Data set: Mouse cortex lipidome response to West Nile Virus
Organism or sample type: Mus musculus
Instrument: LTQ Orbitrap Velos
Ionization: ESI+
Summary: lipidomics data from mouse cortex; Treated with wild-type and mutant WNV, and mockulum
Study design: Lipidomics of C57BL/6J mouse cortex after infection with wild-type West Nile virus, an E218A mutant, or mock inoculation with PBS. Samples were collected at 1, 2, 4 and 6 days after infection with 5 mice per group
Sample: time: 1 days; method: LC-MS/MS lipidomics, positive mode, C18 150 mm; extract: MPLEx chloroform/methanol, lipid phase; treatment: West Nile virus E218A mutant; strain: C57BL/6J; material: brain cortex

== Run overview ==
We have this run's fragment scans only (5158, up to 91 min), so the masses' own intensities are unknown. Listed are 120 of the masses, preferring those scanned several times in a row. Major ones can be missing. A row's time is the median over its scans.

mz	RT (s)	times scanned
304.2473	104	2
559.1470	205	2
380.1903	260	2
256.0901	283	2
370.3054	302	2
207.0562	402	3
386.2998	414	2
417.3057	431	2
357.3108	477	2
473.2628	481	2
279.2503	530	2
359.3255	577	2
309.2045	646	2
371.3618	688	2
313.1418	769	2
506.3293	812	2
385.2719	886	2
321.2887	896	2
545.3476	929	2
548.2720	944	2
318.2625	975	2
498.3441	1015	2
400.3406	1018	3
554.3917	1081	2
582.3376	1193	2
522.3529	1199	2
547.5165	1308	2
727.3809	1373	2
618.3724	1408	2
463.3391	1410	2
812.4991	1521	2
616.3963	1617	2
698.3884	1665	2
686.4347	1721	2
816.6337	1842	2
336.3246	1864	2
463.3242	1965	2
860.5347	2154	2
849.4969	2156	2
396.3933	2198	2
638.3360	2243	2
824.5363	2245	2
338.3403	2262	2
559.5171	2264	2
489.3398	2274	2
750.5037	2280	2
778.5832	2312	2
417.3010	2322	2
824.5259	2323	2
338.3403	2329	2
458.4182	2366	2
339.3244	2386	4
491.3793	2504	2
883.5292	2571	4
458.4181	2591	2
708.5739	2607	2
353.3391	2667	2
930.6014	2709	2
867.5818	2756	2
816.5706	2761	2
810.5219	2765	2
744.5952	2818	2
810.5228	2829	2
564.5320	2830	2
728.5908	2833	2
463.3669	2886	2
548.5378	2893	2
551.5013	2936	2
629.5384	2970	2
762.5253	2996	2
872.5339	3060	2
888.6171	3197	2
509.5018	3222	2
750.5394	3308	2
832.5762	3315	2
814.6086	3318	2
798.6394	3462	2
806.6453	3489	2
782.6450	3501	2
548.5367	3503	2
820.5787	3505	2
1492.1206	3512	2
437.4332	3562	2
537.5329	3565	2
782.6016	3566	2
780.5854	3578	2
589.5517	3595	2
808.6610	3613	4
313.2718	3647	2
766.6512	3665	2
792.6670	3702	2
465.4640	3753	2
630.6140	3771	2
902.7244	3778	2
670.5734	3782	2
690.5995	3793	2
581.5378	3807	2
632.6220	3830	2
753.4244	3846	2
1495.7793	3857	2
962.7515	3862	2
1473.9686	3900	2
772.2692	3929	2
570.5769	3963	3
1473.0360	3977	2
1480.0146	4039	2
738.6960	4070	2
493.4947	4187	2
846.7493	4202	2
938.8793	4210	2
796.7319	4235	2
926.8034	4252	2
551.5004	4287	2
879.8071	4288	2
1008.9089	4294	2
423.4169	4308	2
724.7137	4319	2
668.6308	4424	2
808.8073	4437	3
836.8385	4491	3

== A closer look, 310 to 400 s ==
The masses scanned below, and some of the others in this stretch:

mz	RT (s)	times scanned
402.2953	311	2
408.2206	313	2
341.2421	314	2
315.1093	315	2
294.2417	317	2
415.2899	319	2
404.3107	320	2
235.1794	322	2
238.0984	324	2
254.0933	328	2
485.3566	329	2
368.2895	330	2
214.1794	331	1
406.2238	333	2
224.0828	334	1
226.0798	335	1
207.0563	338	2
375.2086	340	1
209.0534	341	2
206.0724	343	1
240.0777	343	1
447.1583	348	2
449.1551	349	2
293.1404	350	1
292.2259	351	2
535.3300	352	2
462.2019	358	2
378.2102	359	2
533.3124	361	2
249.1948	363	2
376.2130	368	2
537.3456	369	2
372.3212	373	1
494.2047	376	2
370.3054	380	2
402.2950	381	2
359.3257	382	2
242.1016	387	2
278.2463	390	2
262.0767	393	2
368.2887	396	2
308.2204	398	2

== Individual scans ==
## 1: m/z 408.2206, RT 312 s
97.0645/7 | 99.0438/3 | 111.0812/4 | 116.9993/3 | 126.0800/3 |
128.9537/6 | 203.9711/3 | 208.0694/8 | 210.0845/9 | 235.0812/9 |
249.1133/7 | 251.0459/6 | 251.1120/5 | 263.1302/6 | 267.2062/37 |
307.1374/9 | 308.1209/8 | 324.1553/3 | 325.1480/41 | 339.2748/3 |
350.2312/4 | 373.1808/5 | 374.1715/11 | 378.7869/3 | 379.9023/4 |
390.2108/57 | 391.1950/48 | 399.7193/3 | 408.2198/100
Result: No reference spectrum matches. No formula scored well. Precursor loses NH3 to 391.1950, H2O to 390.2108. Small ions: 99.0438 C5H7O2+.

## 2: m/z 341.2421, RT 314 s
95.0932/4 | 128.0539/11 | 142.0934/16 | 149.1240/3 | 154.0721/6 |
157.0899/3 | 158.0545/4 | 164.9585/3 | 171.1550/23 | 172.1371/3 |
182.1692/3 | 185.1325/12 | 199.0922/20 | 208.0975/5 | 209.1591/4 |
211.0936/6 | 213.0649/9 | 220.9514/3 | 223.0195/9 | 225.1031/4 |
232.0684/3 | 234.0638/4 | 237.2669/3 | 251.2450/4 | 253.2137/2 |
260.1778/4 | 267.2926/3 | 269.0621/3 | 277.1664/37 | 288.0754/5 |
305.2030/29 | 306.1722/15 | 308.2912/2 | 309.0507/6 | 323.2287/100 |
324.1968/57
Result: Best ion formula, uncertain: C18H33N2O4+.

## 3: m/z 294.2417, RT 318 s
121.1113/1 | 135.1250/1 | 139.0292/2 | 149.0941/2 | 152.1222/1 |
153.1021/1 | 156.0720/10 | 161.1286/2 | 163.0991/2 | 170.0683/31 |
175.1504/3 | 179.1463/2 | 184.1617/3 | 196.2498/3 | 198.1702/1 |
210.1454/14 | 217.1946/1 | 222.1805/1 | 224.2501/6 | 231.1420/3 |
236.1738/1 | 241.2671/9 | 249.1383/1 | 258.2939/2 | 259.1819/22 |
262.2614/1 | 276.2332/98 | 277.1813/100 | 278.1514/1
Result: Best ion formula, uncertain: C18H32NO2+. Some main peaks are unassigned, so the spectrum may be mixed.

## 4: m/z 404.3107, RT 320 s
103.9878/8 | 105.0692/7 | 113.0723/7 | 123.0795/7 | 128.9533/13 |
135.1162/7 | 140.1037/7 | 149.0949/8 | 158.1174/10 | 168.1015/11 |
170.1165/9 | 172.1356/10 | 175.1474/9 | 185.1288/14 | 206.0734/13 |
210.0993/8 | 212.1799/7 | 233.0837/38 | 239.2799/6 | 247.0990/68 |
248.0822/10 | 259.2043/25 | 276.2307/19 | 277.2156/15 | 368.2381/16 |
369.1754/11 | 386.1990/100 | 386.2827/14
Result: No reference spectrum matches. No formula scored well. Small ions: 158.1174 C8H16NO2+, 135.1162 C10H15+, 105.0692 C8H9+.

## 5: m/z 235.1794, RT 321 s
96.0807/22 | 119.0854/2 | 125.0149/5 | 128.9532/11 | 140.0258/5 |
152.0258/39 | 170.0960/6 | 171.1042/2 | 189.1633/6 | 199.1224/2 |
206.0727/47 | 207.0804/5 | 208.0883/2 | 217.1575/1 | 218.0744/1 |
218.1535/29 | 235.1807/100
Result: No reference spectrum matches. No formula scored well. Precursor loses NH3 to 218.1535. Small ions: 96.0807 C6H10N+.

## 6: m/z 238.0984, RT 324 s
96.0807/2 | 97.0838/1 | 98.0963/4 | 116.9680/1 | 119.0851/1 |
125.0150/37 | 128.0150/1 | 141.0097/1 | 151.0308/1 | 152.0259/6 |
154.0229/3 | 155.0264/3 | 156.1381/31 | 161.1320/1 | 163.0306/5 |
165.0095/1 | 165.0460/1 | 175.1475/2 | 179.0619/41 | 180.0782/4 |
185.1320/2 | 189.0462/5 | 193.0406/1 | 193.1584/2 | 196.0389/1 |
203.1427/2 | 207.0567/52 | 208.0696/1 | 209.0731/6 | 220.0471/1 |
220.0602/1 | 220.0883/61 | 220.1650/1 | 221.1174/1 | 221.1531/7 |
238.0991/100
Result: Tentatively Ketamine, CNC1(c2ccccc2Cl)CCCCC1=O (C13H16ClNO, [M+H]+). Likely class: Benzene and substituted derivatives.
Annotated peaks: m/z 98.0963 C6H12N+ loss of C7H5ClO; m/z 125.0150 C7H6Cl+ loss of C6H11NO; m/z 152.0259 C8H7ClN+ loss of C5H10O; m/z 155.0264 C8H8ClO+ loss of C5H9N; m/z 163.0306 C10H8Cl+ loss of C3H9NO; m/z 179.0619 C11H12Cl+ loss of C2H5NO; m/z 189.0462 C12H10Cl+; m/z 207.0567 C12H12ClO+ loss of CH5N; m/z 209.0731 C12H14ClO+ loss of CH3N; m/z 220.0883 C13H15ClN+ loss of H2O; m/z 238.0991 precursor
Candidates for C13H16ClNO [M+H]+, with the chance of each: Ketamine, CNC1(c2ccccc2Cl)CCCCC1=O: 0.57; 1-(2-Chloro-N-methylbenzimidoyl)cyclopentanol, CN=C(c1ccccc1Cl)C1(O)CCCC1: 0.10; 1-(2-chlorophenyl)-2-methyliminocyclohexan-1-ol, CN=C1CCCCC1(O)c1ccccc1Cl: 0.05; something else: 0.28

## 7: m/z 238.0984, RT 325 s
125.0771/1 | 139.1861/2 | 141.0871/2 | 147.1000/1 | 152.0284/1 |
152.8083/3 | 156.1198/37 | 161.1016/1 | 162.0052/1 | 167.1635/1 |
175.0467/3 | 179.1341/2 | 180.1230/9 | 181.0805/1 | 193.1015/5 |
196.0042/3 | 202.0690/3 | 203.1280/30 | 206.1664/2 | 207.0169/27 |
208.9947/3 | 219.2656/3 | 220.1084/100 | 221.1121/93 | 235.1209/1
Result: Ion formula C13H17ClNO+; adduct and structure open. This scan alone may not settle the call. Some main peaks are unassigned, so the spectrum may be mixed.

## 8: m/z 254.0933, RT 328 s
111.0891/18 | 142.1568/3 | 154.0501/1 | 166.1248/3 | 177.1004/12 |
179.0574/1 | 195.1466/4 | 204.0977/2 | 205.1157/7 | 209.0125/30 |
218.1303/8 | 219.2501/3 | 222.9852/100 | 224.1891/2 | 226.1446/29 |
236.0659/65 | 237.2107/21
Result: Ion formula C13H17ClNO2+; adduct and structure open. This scan alone may not settle the call. Some main peaks are unassigned, so the spectrum may be mixed.

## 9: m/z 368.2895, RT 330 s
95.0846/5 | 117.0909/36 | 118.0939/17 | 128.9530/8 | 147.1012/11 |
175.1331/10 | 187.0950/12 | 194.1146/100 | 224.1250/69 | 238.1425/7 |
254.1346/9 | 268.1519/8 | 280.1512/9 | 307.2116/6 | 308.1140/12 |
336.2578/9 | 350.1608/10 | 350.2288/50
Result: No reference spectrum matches. No formula scored well. Small ions: 117.0909 C6H13O2+, 95.0846 C7H11+.

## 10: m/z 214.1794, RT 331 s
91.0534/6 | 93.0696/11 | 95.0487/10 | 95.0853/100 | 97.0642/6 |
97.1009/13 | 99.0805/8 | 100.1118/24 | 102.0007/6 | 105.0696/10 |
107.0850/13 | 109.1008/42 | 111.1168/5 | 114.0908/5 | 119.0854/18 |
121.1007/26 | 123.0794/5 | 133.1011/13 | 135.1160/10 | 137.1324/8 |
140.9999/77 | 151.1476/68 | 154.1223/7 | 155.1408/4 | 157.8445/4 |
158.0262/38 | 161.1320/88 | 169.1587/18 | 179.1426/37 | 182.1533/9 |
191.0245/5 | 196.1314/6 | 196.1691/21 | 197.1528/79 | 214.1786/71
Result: Ion formula C12H24NO2+; adduct and structure open.
Annotated peaks: m/z 91.0534 C7H7+; m/z 93.0696 C7H9+; m/z 95.0487 C6H7O+; m/z 95.0853 C7H11+ loss of C5H13NO2; m/z 97.0642 C6H9O+ loss of C6H15NO; m/z 97.1009 C7H13+ loss of C5H11NO2; m/z 99.0805 C6H11O+ loss of C6H13NO; m/z 100.1118 C6H14N+ loss of C6H10O2; m/z 105.0696 C8H9+; m/z 107.0850 C8H11+; m/z 109.1008 C8H13+ loss of C4H11NO2; m/z 111.1168 C8H15+ loss of C4H9NO2; m/z 114.0908 C6H12NO+ loss of C6H12O; m/z 119.0854 C9H11+; m/z 121.1007 C9H13+; m/z 133.1011 C10H13+; m/z 135.1160 C10H15+; m/z 137.1324 C10H17+ loss of C2H7NO2; m/z 151.1476 C11H19+ loss of CH5NO2; m/z 154.1223 C9H16NO+ loss of C3H8O; m/z 161.1320 C12H17+ loss of 2 H2O + NH3; m/z 169.1587 C11H21O+ loss of CH3NO; m/z 179.1426 C12H19O+ loss of H2O + NH3; m/z 182.1533 C11H20NO+ loss of CH4O; m/z 196.1691 C12H22NO+ loss of H2O; m/z 197.1528 C12H21O2+ loss of NH3; m/z 214.1786 precursor

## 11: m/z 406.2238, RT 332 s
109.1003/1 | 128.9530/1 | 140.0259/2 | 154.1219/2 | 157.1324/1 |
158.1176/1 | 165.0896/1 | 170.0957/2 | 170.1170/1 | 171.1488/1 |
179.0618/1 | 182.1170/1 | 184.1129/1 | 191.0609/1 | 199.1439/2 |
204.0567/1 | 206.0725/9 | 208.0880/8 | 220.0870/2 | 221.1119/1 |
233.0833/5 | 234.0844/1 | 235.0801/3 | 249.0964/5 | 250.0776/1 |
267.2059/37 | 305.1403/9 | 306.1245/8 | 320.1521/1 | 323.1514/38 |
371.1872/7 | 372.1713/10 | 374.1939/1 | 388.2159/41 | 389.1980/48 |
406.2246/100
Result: Likely formula C22H32ClN3O2 ([M+H]+, ion C22H33ClN3O2+).
Annotated peaks: m/z 140.0259 C7H7ClN+; m/z 154.1219 C9H16NO+; m/z 170.0957 C12H12N+; m/z 206.0725 C12H13ClN+; m/z 208.0880 C12H15ClN+ loss of C10H18N2O2; m/z 233.0833 C13H14ClN2+ loss of C9H19NO2; m/z 267.2059 C15H27N2O2+ loss of C7H6ClN; m/z 305.1403 C17H22ClN2O+ loss of C5H11NO; m/z 306.1245 C17H21ClNO2+ loss of C5H12N2; m/z 323.1514 C17H24ClN2O2+ loss of C5H9N; m/z 371.1872 C22H28ClN2O+ loss of H2O + NH3; m/z 388.2159 C22H31ClN3O+ loss of H2O; m/z 389.1980 C22H30ClN2O2+ loss of NH3; m/z 406.2246 precursor

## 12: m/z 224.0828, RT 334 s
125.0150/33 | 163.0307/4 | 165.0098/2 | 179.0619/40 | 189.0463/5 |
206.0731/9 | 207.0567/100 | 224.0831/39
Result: Formula C12H14ClNO, ion [M+H]+. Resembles Norketamine (NC1(c2ccccc2Cl)CCCCC1=O) but not peak for peak; possibly an isomer.
Annotated peaks: m/z 125.0150 C7H6Cl+ loss of C5H9NO; m/z 163.0307 C10H8Cl+ loss of C2H7NO; m/z 165.0098 C9H6ClO+ loss of C3H9N; m/z 179.0619 C11H12Cl+ loss of CH3NO; m/z 189.0463 C12H10Cl+ loss of H2O + NH3; m/z 206.0731 C12H13ClN+ loss of H2O; m/z 207.0567 C12H12ClO+ loss of NH3; m/z 224.0831 precursor

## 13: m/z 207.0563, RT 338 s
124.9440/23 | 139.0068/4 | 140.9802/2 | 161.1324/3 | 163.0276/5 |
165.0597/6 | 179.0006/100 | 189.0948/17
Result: Comes out with scan 12, and together they fit one molecule, C12H14ClNO, as [M+H]+ there and [M+H-NH3]+ here. So this ion is probably C12H12ClO+.

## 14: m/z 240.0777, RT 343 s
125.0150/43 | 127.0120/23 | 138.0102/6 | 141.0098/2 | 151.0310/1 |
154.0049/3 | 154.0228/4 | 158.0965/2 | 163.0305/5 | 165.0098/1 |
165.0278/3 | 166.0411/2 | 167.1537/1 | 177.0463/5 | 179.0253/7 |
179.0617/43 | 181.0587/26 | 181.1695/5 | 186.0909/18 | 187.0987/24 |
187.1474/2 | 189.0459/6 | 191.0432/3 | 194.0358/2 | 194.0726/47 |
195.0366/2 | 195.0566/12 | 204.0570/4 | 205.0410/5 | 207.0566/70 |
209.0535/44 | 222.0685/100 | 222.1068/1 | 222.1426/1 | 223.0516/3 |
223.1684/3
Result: Level 3: related to the [M+H]+ ion of Ketamine, CNC1(c2ccccc2Cl)CCCCC1=O, with +O -CH2 (+1.9793 Da). That gives C12H14ClNO2 ([M+H]+). The scaffold is a hypothesis.
Annotated peaks: m/z 125.0150 C7H6Cl+ loss of C5H9NO2; m/z 141.0098 C7H6ClO+ loss of C5H9NO; m/z 151.0310 C9H8Cl+ loss of C3H7NO2; m/z 154.0049 C7H5ClNO+ loss of C5H10O; m/z 163.0305 C10H8Cl+ loss of C2H7NO2; m/z 165.0098 C9H6ClO+ loss of C3H9NO; m/z 177.0463 C11H10Cl+ loss of CH5NO2; m/z 179.0253 C10H8ClO+ loss of C2H7NO; m/z 179.0617 C11H12Cl+ loss of CH3NO2; m/z 187.0987 C12H13NO+•; m/z 194.0358 C10H9ClNO+ loss of C2H6O; m/z 222.0685 C12H13ClNO+ loss of H2O

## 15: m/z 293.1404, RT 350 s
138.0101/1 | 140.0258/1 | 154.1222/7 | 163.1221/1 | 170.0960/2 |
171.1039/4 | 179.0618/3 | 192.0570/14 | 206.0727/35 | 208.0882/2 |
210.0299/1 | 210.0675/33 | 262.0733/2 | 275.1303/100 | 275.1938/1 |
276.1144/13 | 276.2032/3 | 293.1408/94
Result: Likely formula C16H21ClN2O ([M+H]+, ion C16H22ClN2O+).
Annotated peaks: m/z 154.1222 C9H16NO+ loss of C7H6ClN; m/z 192.0570 C11H11ClN+ loss of C5H11NO; m/z 206.0727 C12H13ClN+ loss of C4H9NO; m/z 210.0675 C11H13ClNO+ loss of C5H9N; m/z 275.1303 C16H20ClN2+ loss of H2O; m/z 276.1144 C16H19ClNO+ loss of NH3; m/z 293.1408 precursor

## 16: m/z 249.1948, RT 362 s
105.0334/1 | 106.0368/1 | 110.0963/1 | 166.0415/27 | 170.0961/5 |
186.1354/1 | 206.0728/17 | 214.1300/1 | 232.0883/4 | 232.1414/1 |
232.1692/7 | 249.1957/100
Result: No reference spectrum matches. No formula scored well. Precursor loses NH3 to 232.1692.

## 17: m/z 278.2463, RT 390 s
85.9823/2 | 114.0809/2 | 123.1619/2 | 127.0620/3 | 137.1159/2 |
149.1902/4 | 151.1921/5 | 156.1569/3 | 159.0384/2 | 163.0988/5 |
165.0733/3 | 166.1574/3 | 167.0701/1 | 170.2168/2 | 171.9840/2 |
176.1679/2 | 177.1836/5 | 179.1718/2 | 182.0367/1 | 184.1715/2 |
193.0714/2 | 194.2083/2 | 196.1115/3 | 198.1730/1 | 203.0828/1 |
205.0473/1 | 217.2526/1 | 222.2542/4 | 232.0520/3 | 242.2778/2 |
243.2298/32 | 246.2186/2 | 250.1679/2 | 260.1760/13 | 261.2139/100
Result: Ion formula C18H32NO+; adduct and structure open. This scan alone may not settle the call. Some main peaks are unassigned, so the spectrum may be mixed.

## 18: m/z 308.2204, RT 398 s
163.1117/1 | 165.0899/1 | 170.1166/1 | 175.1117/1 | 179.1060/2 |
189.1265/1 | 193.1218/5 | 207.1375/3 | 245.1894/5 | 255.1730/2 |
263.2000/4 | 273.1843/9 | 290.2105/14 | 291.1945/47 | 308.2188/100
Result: Ion formula C18H30NO3+; adduct and structure open.
Annotated peaks: m/z 193.1218 C12H17O2+ loss of C6H13NO; m/z 207.1375 C13H19O2+ loss of C5H11NO; m/z 245.1894 C17H25O+ loss of CH5NO2; m/z 263.2000 C17H27O2+ loss of CH3NO; m/z 273.1843 C18H25O2+ loss of H2O + NH3; m/z 290.2105 C18H28NO2+ loss of H2O; m/z 291.1945 C18H27O3+ loss of NH3; m/z 308.2188 precursor

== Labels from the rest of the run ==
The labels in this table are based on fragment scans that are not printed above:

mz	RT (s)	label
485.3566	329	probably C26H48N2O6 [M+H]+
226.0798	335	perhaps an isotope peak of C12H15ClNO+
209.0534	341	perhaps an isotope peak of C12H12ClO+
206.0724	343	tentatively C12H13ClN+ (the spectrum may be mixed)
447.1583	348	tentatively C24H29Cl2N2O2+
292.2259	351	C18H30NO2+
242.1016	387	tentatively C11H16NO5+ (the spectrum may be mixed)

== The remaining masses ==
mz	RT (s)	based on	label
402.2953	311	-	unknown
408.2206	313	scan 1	unknown
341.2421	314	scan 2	tentatively C18H33N2O4+
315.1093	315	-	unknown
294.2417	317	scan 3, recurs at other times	tentatively C18H32NO2+ (the spectrum may be mixed) (perhaps background, or a peak's tail)
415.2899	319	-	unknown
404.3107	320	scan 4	unknown
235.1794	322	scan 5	unknown
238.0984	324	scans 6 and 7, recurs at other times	tentatively Ketamine, C13H16ClNO [M+H]+ (perhaps background, or a peak's tail)
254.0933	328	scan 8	probably C13H17ClNO2+ (the spectrum may be mixed)
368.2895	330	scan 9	unknown
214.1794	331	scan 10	C12H24NO2+
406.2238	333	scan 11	probably C22H32ClN3O2 [M+H]+
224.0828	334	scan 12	tentatively Norketamine or an isomer, C12H14ClNO [M+H]+
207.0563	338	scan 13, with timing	probably [M+H-NH3]+ of the molecule that gives 224.0828 (tentatively Norketamine or an isomer)
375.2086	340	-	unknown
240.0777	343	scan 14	probably C12H14ClNO2 [M+H]+
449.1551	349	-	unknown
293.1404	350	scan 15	probably C16H21ClN2O [M+H]+
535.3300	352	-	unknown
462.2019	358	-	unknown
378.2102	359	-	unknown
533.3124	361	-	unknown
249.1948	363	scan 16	unknown
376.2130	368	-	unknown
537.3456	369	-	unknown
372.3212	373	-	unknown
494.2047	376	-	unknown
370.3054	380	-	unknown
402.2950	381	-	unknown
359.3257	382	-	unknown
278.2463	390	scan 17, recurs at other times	probably C18H32NO+ (the spectrum may be mixed) (perhaps background, or a peak's tail)
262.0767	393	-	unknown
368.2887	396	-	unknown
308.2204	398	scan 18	C18H30NO3+

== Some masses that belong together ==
- At 334 s, 2 masses probably come from one molecule, tentatively Norketamine or an isomer (C12H14ClNO): 224.0828 [M+H]+ and 207.0563 [M+H-NH3]+.